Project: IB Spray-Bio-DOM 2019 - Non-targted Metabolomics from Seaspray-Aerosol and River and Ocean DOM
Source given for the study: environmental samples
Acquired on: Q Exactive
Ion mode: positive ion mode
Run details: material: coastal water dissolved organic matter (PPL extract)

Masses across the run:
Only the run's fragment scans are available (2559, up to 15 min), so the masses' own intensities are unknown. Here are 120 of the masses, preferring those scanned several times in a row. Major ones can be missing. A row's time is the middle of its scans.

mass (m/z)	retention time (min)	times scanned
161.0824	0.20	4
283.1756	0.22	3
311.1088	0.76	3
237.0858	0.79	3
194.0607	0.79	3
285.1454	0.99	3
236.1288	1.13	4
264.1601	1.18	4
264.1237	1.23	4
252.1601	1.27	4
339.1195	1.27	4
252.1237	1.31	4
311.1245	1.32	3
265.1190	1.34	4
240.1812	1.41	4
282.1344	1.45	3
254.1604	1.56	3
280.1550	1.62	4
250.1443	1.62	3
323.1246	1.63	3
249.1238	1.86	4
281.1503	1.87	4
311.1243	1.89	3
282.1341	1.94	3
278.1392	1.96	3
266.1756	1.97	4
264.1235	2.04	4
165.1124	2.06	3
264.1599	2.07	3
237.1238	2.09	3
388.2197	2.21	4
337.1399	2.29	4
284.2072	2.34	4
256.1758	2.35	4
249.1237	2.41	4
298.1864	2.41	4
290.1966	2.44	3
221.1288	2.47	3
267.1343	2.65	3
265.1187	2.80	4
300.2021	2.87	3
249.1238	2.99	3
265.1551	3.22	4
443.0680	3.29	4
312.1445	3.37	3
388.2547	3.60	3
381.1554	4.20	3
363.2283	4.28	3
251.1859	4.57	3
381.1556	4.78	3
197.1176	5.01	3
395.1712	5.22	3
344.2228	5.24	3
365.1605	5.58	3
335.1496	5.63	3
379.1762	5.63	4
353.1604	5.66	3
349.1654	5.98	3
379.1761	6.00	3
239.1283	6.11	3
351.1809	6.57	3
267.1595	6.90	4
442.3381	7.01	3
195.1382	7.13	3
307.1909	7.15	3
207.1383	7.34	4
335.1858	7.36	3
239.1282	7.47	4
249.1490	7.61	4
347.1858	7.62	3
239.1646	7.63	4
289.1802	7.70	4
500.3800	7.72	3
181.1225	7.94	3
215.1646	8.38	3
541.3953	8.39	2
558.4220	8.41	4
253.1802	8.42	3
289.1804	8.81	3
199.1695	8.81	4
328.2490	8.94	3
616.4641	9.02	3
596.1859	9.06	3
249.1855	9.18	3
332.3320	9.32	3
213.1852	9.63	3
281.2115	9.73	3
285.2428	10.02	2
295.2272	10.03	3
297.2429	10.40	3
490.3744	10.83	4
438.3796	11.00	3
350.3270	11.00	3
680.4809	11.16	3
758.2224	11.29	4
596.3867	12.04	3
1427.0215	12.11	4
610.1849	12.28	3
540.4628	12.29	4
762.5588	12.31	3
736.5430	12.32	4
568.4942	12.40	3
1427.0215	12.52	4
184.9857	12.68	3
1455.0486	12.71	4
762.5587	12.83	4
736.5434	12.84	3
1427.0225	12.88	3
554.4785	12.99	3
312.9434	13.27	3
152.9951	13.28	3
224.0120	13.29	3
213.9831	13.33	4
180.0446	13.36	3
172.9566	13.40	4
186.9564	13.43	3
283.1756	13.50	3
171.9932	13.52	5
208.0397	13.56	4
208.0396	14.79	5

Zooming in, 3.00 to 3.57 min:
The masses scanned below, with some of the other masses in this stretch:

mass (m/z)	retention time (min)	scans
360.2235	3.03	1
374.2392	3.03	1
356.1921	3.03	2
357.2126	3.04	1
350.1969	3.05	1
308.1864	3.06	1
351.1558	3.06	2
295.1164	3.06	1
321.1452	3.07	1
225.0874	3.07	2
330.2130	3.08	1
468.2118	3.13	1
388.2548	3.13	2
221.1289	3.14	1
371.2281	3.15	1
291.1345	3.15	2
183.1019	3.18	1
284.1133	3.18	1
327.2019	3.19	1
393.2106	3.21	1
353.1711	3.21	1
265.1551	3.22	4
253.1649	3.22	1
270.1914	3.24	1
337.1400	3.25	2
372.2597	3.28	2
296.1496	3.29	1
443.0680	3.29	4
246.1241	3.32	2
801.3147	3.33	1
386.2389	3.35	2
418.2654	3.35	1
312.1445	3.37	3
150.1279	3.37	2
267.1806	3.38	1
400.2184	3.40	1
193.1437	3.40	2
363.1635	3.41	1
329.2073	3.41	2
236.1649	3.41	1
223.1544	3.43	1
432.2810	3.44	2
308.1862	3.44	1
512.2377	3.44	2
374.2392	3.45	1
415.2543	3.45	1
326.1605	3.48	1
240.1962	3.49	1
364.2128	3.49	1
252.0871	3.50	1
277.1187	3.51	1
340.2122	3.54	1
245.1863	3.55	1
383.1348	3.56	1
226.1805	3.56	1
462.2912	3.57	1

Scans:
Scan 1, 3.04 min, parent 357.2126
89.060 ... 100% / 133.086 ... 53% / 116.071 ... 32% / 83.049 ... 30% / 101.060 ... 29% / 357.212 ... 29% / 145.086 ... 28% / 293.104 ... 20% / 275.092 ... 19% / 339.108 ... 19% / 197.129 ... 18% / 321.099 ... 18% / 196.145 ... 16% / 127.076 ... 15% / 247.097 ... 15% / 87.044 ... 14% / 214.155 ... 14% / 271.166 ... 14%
C15H33O9+; most likely C15H32O9 as [M+H]+. No structure assigned.
Peaks: 83.049 = C5H7O+; 87.044 = C4H7O2+; 89.060 = C4H9O2+; 101.060 = C5H9O2+; 127.076 = C7H11O2+; 133.086 = C6H13O3+; 145.086 = C7H13O3+; 357.212 = precursor
Chance of each structure for C15H32O9 [M+H]+: OCCOCCOCC(COCCOCCO)OCCOCCO, p=14%; CC(O)C(O)C(CO)OCCOCCOCCOCCOCCO, p=5%; COCC(O)COCC(COCC(COCC(O)CO)OC)OC, p=4%; 1,3-bis[2-[2-(2-hydroxyethoxy)ethoxy]ethoxy]propan-2-ol, OCCOCCOCCOCC(O)COCCOCCOCCO, p=4%; something else, p=73%

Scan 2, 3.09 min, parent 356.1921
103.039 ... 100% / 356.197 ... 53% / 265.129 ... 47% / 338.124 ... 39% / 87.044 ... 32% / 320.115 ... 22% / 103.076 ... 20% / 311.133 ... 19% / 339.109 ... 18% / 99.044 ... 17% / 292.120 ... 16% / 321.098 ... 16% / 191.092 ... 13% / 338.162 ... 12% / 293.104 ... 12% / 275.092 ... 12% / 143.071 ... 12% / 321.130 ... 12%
Losses from the precursor: C2H7N to 311.133, C3H9NO2 to 265.129. Small ions: 143.071 C7H11O3+, 103.076 C5H11O2+, 103.039 C4H7O3+, 99.044 C5H7O2+, 87.044 C4H7O2+. No formula scored well. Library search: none.

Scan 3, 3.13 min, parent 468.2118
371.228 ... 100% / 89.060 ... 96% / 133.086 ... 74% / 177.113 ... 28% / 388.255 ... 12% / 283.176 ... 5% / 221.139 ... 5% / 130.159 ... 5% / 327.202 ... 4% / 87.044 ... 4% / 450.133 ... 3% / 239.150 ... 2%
[M+NH4]+ of C16H34O12S; best candidate, uncertain: O=S(=O)(O)OCCOCCOCCOCCOCCOCCOCCOCCO. Class: Organic sulfuric acids and derivatives.
Peaks: 89.060 = C4H9O2+; 133.086 = C6H13O3+; 177.113 = C8H17O4+; 221.139 = C10H21O5+; 283.176 = C12H27O7+; 327.202 = C14H31O8+; 371.228 = C16H35O9+ (loss of H3NO3S)
Chance of each structure for C16H34O12S [M+NH4]+: O=S(=O)(O)OCCOCCOCCOCCOCCOCCOCCOCCO, p=66%; something else, p=34%

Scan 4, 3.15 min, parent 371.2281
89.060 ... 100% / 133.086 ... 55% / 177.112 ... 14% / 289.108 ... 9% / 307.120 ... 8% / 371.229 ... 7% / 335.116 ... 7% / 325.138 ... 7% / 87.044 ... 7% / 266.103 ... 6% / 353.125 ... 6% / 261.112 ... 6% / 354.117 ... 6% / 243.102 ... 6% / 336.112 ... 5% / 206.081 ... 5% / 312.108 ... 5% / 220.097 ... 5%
[M+H]+ of C16H34O9; best candidate, uncertain: Octaethylene glycol, OCCOCCOCCOCCOCCOCCOCCOCCO.
Peaks: 87.044 = C4H7O2+; 89.060 = C4H9O2+; 133.086 = C6H13O3+; 177.112 = C8H17O4+; 371.229 = precursor
Chance of each structure for C16H34O9 [M+H]+: Octaethylene glycol, OCCOCCOCCOCCOCCOCCOCCOCCO, p=63%; something else, p=37%

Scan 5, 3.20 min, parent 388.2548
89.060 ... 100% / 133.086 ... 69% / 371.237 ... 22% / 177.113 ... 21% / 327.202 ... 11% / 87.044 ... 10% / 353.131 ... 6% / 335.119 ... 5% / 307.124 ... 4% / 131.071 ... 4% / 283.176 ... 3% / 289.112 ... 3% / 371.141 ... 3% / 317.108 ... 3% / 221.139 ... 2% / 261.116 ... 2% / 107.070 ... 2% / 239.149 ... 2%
Elutes with scan 4, and the two masses fit one molecule, C16H34O9, as [M+H]+ there and [M+NH4]+ here. Likely Octaethylene glycol, OCCOCCOCCOCCOCCOCCOCCOCCO (C16H34O9, [M+NH4]+). Class: Organooxygen compounds.
Peaks: 87.044 = C4H7O2+; 89.060 = C4H9O2+ from *CCOCCO; 133.086 = C6H13O3+ from *CCOCCOCCO; 177.113 = C8H17O4+ from *CCOCCOCCOCCO; 327.202 = C14H31O8+ from *OCCOCCOCCOCCOCCOCCOCCO
Chance of each structure for C16H34O9 [M+NH4]+: Octaethylene glycol, OCCOCCOCCOCCOCCOCCOCCOCCO, p=74%; something else, p=26%

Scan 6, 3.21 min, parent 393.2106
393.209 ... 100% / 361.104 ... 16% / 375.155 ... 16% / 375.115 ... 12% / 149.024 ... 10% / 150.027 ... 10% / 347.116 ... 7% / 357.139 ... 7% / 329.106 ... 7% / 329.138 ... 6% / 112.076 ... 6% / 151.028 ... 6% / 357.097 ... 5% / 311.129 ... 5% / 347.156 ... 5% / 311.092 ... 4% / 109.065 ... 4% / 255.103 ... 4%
Appears at about the same time as scan 5, and the two masses fit one molecule, C16H34O9, as [M+NH4]+ there and [M+Na]+ here. Without that clue: Small ions: 112.076 C6H10NO+, 109.065 C7H9O+. No formula scored well. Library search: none.

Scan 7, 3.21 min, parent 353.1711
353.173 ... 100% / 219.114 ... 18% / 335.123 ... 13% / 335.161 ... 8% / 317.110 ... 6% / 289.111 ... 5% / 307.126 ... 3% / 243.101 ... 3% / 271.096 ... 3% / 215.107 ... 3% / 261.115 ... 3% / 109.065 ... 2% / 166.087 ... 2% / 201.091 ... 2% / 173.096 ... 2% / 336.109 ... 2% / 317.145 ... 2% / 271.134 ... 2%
Losses from the precursor: H2O to 335.161. Small ions: 166.087 C9H12NO2+, 109.065 C7H9O+. No formula scored well. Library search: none.

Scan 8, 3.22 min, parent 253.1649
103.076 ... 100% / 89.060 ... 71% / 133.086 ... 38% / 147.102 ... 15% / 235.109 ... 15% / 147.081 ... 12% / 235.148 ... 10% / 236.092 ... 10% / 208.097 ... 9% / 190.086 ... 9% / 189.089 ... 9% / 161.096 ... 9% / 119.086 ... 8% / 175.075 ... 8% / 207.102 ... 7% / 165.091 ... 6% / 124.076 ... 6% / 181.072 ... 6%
Tentative formulas, best first: C11H25O6+, score 0.61. Top candidate: [M+H]+ of C11H24O6. Assuming C11H25O6+: fragment formulas: 165.091 C10H13O2+, 147.102 C7H15O3+, 133.086 C6H13O3+, 119.086 C9H11+, 103.076 C5H11O2+, 89.060 C4H9O2+. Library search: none.

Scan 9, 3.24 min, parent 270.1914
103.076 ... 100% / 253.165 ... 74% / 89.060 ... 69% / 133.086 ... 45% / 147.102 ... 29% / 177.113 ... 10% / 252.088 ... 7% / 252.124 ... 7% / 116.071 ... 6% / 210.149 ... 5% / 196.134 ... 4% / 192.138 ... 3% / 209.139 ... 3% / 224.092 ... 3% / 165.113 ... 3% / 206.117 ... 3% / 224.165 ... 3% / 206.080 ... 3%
Best structure, with high confidence: 2,5,8,11,14-Pentaoxahexadecan-16-ol, COCCOCCOCCOCCOCCO (C11H24O6, [M+NH4]+). Class: Organooxygen compounds.
Peaks: 89.060 = C4H9O2+; 103.076 = C5H11O2+ from *CCOCCOC; 133.086 = C6H13O3+; 147.102 = C7H15O3+ from *CCOCCOCCOC; 177.113 = C8H17O4+; 253.165 = C11H25O6+ (loss of NH3)
Chance of each structure for C11H24O6 [M+NH4]+: 2,5,8,11,14-Pentaoxahexadecan-16-ol, COCCOCCOCCOCCOCCO, p=94%; something else, p=6%

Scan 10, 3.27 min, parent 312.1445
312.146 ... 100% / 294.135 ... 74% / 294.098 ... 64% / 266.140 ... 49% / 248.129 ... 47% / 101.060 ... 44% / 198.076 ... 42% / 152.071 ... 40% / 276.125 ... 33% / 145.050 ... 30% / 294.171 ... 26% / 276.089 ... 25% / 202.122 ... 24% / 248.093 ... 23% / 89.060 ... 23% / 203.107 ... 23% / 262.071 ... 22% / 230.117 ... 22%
C15H22NO6+; most likely C15H21NO6 as [M+H]+. No structure assigned.
Peaks: 89.060 = C4H9O2+; 101.060 = C5H9O2+; 145.050 = C6H9O4+; 152.071 = C8H10NO2+; 198.076 = C9H12NO4+; 202.122 = C13H16NO+; 203.107 = C13H15O2+; 230.117 = C14H16NO2+; 248.093 = C13H14NO4+; 248.129 = C14H18NO3+ (loss of CH2O2 + H2O); 266.140 = C14H20NO4+ (loss of CH2O2); 276.125 = C15H18NO4+ (loss of 2 H2O); 294.135 = C15H20NO5+ (loss of H2O); 312.146 = precursor
Chance of each structure for C15H21NO6 [M+H]+: Domoic acid, CC(=CC=CC(C)C(=O)O)C1CNC(C(=O)O)C1CC(=O)O, p=40%; something else, p=60%

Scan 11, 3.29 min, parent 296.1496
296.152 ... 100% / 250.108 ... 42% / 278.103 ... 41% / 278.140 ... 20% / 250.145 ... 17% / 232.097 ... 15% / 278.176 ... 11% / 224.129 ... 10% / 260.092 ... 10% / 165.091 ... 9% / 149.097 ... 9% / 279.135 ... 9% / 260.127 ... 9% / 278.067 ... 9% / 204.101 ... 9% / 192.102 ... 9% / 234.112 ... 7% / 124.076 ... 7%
Losses from the precursor: H2O to 278.140, CH2O2 to 250.145, C2H6O to 250.108. Small ions: 149.097 C10H13O+, 124.076 C7H10NO+. No formula scored well. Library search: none.

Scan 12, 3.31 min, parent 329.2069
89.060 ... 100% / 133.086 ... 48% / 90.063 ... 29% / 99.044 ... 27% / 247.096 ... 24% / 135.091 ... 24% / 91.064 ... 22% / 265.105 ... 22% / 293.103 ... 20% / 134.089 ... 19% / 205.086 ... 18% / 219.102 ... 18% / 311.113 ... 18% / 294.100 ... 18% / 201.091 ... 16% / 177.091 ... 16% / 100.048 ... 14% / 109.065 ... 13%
Small ions: 133.086 C6H13O3+, 109.065 C7H9O+, 99.044 C5H7O2+, 89.060 C4H9O2+. Possible markers: 133.086 (polyethylene glycol unit), 89.060 (polyethylene glycol unit). No formula scored well. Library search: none.

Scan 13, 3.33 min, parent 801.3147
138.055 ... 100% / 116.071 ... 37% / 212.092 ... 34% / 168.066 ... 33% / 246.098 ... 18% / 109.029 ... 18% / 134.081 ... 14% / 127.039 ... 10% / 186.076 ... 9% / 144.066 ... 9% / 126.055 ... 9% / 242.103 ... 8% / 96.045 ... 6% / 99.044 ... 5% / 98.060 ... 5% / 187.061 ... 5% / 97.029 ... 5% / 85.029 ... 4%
Best ion formula, uncertain: C32H53N2O21+.
Peaks: 85.029 = C4H5O2+; 96.045 = C5H6NO+; 97.029 = C5H5O2+; 98.060 = C5H8NO+; 99.044 = C5H7O2+; 109.029 = C6H5O2+; 116.071 = C5H10NO2+; 126.055 = C6H8NO2+; 127.039 = C6H7O3+; 134.081 = C5H12NO3+; 138.055 = C7H8NO2+; 144.066 = C6H10NO3+; 168.066 = C8H10NO3+; 186.076 = C8H12NO4+; 187.061 = C8H11O5+; 212.092 = C10H14NO4+; 242.103 = C11H16NO5+; 246.098 = C10H16NO6+

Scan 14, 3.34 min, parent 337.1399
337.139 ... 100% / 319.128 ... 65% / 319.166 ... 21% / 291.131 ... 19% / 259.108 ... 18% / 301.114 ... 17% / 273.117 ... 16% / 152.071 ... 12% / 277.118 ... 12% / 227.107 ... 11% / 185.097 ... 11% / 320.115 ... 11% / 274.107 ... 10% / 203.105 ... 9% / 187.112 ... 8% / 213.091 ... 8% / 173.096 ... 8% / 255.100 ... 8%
C16H21N2O6+; most likely C16H20N2O6 as [M+H]+. No structure assigned.

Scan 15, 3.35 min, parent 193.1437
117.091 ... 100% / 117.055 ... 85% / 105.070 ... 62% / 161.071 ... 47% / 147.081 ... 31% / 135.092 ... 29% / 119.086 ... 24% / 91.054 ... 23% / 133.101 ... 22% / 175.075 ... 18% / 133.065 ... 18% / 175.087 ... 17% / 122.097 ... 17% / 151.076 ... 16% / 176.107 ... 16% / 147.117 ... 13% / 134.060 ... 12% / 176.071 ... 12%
Small ions: 135.092 C8H11N2+, 122.097 C8H12N+, 117.091 C6H13O2+. No formula scored well. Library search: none.

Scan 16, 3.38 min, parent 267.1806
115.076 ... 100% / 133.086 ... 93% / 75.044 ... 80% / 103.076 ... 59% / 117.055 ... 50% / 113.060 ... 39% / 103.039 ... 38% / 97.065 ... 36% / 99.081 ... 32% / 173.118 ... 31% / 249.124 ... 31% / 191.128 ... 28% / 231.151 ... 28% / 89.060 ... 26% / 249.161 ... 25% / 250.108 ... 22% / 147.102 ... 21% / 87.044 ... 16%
Tentative formulas, best first: C12H27O6+, score 0.67. Top candidate: [M+H]+ of C12H26O6. Assuming C12H27O6+: assigned product ions: 191.128 C9H19O4+, 173.118 C9H17O3+, 147.102 C7H15O3+, 133.086 C6H13O3+, 117.055 C5H9O3+, 115.076 C6H11O2+, 113.060 C6H9O2+, 103.076 C5H11O2+, 103.039 C4H7O3+, 99.081 C6H11O+, 97.065 C6H9O+, 89.060 C4H9O2+, 87.044 C4H7O2+, 75.044 C3H7O2+. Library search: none.

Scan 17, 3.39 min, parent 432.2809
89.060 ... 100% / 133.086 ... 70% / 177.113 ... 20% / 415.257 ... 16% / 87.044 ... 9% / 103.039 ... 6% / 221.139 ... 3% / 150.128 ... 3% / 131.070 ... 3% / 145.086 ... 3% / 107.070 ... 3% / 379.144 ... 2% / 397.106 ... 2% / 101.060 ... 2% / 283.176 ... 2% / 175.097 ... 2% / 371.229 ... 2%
Likely Nonaethylene glycol, OCCOCCOCCOCCOCCOCCOCCOCCOCCO (C18H38O10, [M+NH4]+). Class: Organooxygen compounds.
Peaks: 87.044 = C4H7O2+; 89.060 = C4H9O2+ from *CCOCCO; 103.039 = C4H7O3+; 133.086 = C6H13O3+ from *CCOCCOCCO; 177.113 = C8H17O4+ from *CCOCCOCCOCCO
Chance of each structure for C18H38O10 [M+NH4]+: Nonaethylene glycol, OCCOCCOCCOCCOCCOCCOCCOCCOCCO, p=72%; something else, p=28%

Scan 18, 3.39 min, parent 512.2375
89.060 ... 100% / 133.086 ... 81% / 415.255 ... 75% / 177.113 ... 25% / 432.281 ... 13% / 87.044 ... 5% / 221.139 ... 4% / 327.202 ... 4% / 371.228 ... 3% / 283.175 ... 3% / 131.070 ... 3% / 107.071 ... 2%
Likely O=S(=O)(O)OCCOCCOCCOCCOCCOCCOCCOCCOCCO (C18H38O13S, [M+NH4]+). Class: Organic sulfuric acids and derivatives.
Peaks: 87.044 = C4H7O2+; 89.060 = C4H9O2+ from *CCOCCO; 133.086 = C6H13O3+ from *CCOCCOCCO; 177.113 = C8H17O4+ from *CCOCCOCCOCCO; 221.139 = C10H21O5+ from *CCOCCOCCOCCOCCO; 415.255 = C18H39O10+ from *OCCOCCOCCOCCOCCOCCOCCOCCOCCO
Chance of each structure for C18H38O13S [M+NH4]+: O=S(=O)(O)OCCOCCOCCOCCOCCOCCOCCOCCOCCO, p=72%; something else, p=28%

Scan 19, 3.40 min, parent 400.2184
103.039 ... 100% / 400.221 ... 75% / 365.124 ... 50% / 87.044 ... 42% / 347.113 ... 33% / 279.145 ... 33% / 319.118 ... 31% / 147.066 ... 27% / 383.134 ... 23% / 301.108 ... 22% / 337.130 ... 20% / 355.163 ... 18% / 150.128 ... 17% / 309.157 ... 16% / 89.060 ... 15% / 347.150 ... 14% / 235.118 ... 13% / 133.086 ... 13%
C16H34NO10+; most likely C16H30O10 as [M+NH4]+. No structure assigned. Class: Carboxylic acids and derivatives.
Peaks: 87.044 = C4H7O2+; 89.060 = C4H9O2+; 103.039 = C4H7O3+; 133.086 = C6H13O3+; 147.066 = C6H11O4+; 150.128 = C10H16N+; 235.118 = C10H19O6+; 279.145 = C12H23O7+; 309.157 = C16H23NO5+•; 400.221 = precursor

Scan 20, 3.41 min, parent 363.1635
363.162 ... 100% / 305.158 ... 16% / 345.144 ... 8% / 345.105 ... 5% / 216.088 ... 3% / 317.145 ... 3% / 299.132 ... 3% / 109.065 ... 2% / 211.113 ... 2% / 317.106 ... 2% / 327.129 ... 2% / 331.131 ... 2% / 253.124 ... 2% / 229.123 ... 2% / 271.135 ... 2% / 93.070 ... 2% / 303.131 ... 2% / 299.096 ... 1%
Best ion formula, uncertain: C14H28NaO9+. This ion alone may not settle the call.

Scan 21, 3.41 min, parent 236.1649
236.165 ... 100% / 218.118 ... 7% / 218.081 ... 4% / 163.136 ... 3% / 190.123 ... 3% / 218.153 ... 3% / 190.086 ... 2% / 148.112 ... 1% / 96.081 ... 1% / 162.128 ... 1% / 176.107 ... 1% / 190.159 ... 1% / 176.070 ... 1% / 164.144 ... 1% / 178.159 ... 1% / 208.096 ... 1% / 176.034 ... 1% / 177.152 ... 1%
Composition C14H22NO2+; not identified further.

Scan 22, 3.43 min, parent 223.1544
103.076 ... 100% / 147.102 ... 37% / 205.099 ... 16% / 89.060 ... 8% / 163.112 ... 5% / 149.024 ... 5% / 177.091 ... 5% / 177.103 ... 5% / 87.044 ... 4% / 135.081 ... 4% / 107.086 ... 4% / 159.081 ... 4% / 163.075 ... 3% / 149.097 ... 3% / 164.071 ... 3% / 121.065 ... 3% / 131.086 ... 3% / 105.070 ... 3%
Tentatively Tetraglyme, COCCOCCOCCOCCOC or a related isomer (C10H22O5, [M+H]+).
Peaks: 87.044 = C4H7O2+; 89.060 = C4H9O2+; 103.076 = C5H11O2+; 135.081 = C9H11O+; 147.102 = C7H15O3+ (loss of C3H8O2)
Chance of each structure for C10H22O5 [M+H]+: Tetraglyme, COCCOCCOCCOCCOC, p=19%; something else, p=81%

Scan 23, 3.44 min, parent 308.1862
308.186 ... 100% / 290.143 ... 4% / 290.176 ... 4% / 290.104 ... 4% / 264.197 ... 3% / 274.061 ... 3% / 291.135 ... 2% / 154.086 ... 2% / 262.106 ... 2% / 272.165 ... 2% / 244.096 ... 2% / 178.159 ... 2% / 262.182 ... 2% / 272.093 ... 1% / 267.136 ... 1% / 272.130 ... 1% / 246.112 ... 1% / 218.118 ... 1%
Composition C17H26NO4+; not identified further. This scan alone may not settle the call.

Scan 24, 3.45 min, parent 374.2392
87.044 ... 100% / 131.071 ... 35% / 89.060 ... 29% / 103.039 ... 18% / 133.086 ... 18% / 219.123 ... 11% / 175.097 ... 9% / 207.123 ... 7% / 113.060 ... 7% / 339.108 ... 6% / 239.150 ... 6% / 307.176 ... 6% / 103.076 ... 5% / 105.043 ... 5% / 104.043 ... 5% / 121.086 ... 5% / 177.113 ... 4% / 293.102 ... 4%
Best ion formula, uncertain: C15H36NO9+.
Peaks: 87.044 = C4H7O2+; 89.060 = C4H9O2+; 103.039 = C4H7O3+; 103.076 = C5H11O2+; 113.060 = C6H9O2+; 121.086 = C5H13O3+; 131.071 = C6H11O3+; 133.086 = C6H13O3+; 175.097 = C8H15O4+; 177.113 = C8H17O4+; 239.150 = C10H23O6+; 307.176 = C14H27O7+
Chance of each structure for C15H32O9 [M+NH4]+: COC(O)COCCOCCOCCOCCOCCOCCO, p=41%; something else, p=59%

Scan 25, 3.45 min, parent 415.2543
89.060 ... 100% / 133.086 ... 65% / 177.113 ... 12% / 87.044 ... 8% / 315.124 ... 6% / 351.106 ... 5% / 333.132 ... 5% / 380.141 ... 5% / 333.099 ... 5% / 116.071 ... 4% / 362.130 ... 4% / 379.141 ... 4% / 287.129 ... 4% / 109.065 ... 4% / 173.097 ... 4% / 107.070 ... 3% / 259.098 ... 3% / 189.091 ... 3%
Appears at about the same time as scan 17, and together they fit one molecule, C18H38O10, as [M+NH4]+ there and [M+H]+ here. [M+H]+ of C18H38O10; best candidate, uncertain: Nonaethylene glycol, OCCOCCOCCOCCOCCOCCOCCOCCOCCO. Class: Organooxygen compounds.
Peaks: 87.044 = C4H7O2+; 89.060 = C4H9O2+; 133.086 = C6H13O3+; 177.113 = C8H17O4+
Chance of each structure for C18H38O10 [M+H]+: Nonaethylene glycol, OCCOCCOCCOCCOCCOCCOCCOCCOCCO, p=62%; something else, p=38%

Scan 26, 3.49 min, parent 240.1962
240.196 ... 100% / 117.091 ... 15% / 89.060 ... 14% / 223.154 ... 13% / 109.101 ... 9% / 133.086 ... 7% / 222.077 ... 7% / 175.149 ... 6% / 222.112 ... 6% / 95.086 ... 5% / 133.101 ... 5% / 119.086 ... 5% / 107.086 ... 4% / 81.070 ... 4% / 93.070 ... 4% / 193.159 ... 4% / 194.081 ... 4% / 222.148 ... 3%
Best ion formula, uncertain: C14H26NO2+.
Peaks: 81.070 = C6H9+; 93.070 = C7H9+; 95.086 = C7H11+; 107.086 = C8H11+; 109.101 = C8H13+; 117.091 = C6H13O2+; 119.086 = C9H11+; 175.149 = C13H19+; 193.159 = C13H21O+ (loss of CH5NO); 240.196 = precursor

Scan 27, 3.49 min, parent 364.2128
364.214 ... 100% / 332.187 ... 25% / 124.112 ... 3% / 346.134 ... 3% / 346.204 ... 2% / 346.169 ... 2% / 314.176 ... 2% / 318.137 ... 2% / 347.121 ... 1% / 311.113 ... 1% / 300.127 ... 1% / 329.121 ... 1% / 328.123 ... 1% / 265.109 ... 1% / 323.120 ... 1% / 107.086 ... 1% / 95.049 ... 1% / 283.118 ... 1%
C20H30NO5+; most likely C20H29NO5 as [M+H]+. No structure assigned.
Peaks: 124.112 = C8H14N+; 314.176 = C19H24NO3+; 332.187 = C19H26NO4+ (loss of CH4O); 364.214 = precursor

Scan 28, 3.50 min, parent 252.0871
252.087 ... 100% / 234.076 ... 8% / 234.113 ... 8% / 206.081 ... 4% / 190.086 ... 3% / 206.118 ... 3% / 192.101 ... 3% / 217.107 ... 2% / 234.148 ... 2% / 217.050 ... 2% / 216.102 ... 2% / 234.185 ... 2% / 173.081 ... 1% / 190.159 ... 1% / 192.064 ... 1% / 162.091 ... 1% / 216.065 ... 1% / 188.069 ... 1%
Losses from the precursor: H2O to 234.076, H2O + NH3 to 217.050, 2 H2O to 216.065, CH2O2 to 206.081. Small ions: 173.081 C8H13O4+. No formula scored well. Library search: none.

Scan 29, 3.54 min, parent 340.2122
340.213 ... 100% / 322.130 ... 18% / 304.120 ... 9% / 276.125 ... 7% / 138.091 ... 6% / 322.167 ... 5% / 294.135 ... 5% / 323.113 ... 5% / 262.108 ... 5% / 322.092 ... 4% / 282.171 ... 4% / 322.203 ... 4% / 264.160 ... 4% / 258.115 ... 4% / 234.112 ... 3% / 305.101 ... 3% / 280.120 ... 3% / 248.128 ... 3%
Losses from the precursor: H2O to 322.203. Small ions: 138.091 C8H12NO+. No formula scored well. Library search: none.

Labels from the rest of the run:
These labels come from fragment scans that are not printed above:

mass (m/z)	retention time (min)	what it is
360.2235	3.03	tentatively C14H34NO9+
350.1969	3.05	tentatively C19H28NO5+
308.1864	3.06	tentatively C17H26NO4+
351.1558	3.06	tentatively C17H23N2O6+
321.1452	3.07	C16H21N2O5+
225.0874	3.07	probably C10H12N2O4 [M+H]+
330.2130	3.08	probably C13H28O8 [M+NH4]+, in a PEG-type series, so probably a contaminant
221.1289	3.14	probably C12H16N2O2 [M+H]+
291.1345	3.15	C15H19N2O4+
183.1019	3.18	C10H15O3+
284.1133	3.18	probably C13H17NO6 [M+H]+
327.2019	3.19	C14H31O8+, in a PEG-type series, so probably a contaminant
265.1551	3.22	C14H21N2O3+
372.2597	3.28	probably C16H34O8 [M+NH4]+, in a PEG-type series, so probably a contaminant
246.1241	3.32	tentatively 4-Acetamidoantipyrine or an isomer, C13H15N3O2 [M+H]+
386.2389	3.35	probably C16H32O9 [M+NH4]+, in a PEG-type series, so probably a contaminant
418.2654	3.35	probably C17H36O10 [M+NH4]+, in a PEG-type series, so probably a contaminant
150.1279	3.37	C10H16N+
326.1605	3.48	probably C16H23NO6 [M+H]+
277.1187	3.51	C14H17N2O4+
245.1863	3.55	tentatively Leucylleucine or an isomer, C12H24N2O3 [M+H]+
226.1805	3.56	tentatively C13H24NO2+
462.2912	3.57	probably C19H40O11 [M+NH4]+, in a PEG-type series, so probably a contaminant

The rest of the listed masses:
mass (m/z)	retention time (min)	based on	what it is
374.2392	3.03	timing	probably [M+NH4]+ of the molecule that gives 357.2126 (C15H32O9)
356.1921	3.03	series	probably a PEG-type polymer or detergent, in a series with steps of C2H4O
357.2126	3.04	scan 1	probably C15H32O9 [M+H]+
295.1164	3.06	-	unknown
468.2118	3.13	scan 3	tentatively O=S(=O)(O)OCCOCCOCCOCCOCCOCCOCCOCCO, C16H34O12S [M+NH4]+, usually a lab contaminant
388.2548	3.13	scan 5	likely Octaethylene glycol, C16H34O9 [M+NH4]+, usually a lab contaminant
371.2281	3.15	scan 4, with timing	probably [M+H]+ of the molecule that gives 388.2548 (likely Octaethylene glycol), usually a lab contaminant
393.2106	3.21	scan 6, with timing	probably [M+Na]+ of the molecule that gives 388.2548 (likely Octaethylene glycol), usually a lab contaminant
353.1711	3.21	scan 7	unknown
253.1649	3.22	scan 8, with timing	probably [M+H]+ of the molecule that gives 270.1914 (2,5,8,11,14-Pentaoxahexadecan-16-ol), usually a lab contaminant
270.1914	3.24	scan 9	2,5,8,11,14-Pentaoxahexadecan-16-ol, C11H24O6 [M+NH4]+, usually a lab contaminant
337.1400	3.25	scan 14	probably C16H20N2O6 [M+H]+
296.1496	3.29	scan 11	unknown
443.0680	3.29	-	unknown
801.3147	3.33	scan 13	tentatively C32H53N2O21+
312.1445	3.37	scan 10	probably C15H21NO6 [M+H]+
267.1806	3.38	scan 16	unknown
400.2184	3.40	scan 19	probably C16H30O10 [M+NH4]+, in a PEG-type series, so probably a contaminant
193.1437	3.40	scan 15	unknown
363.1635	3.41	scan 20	tentatively C14H28NaO9+
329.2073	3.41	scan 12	unknown
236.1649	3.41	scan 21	probably C14H22NO2+
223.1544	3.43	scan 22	tentatively Tetraglyme or an isomer, C10H22O5 [M+H]+, usually a lab contaminant
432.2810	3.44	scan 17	likely Nonaethylene glycol, C18H38O10 [M+NH4]+, usually a lab contaminant
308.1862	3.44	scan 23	probably C17H26NO4+
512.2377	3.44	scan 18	likely O=S(=O)(O)OCCOCCOCCOCCOCCOCCOCCOCCOCCO, C18H38O13S [M+NH4]+, usually a lab contaminant
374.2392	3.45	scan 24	tentatively C15H36NO9+, in a PEG-type series, so probably a contaminant
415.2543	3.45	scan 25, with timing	probably [M+H]+ of the molecule that gives 432.2810 (likely Nonaethylene glycol), usually a lab contaminant
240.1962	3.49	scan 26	tentatively C14H26NO2+
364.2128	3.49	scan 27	probably C20H29NO5 [M+H]+
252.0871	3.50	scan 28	unknown
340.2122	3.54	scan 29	unknown
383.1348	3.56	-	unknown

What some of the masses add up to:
- At 3.04 min, 2 masses probably come from one molecule, C15H32O9: 357.2126 [M+H]+ and 374.2392 [M+NH4]+.
- At 3.13 min, 3 masses probably come from one molecule, likely Octaethylene glycol (C16H34O9), usually a lab contaminant: 388.2548 [M+NH4]+, 371.2281 [M+H]+ and 393.2106 [M+Na]+.
- At 3.24 min, 2 masses probably come from one molecule, 2,5,8,11,14-Pentaoxahexadecan-16-ol (C11H24O6), usually a lab contaminant: 270.1914 [M+NH4]+ and 253.1649 [M+H]+.
- At 3.44 min, 2 masses probably come from one molecule, likely Nonaethylene glycol (C18H38O10), usually a lab contaminant: 432.2810 [M+NH4]+ and 415.2543 [M+H]+.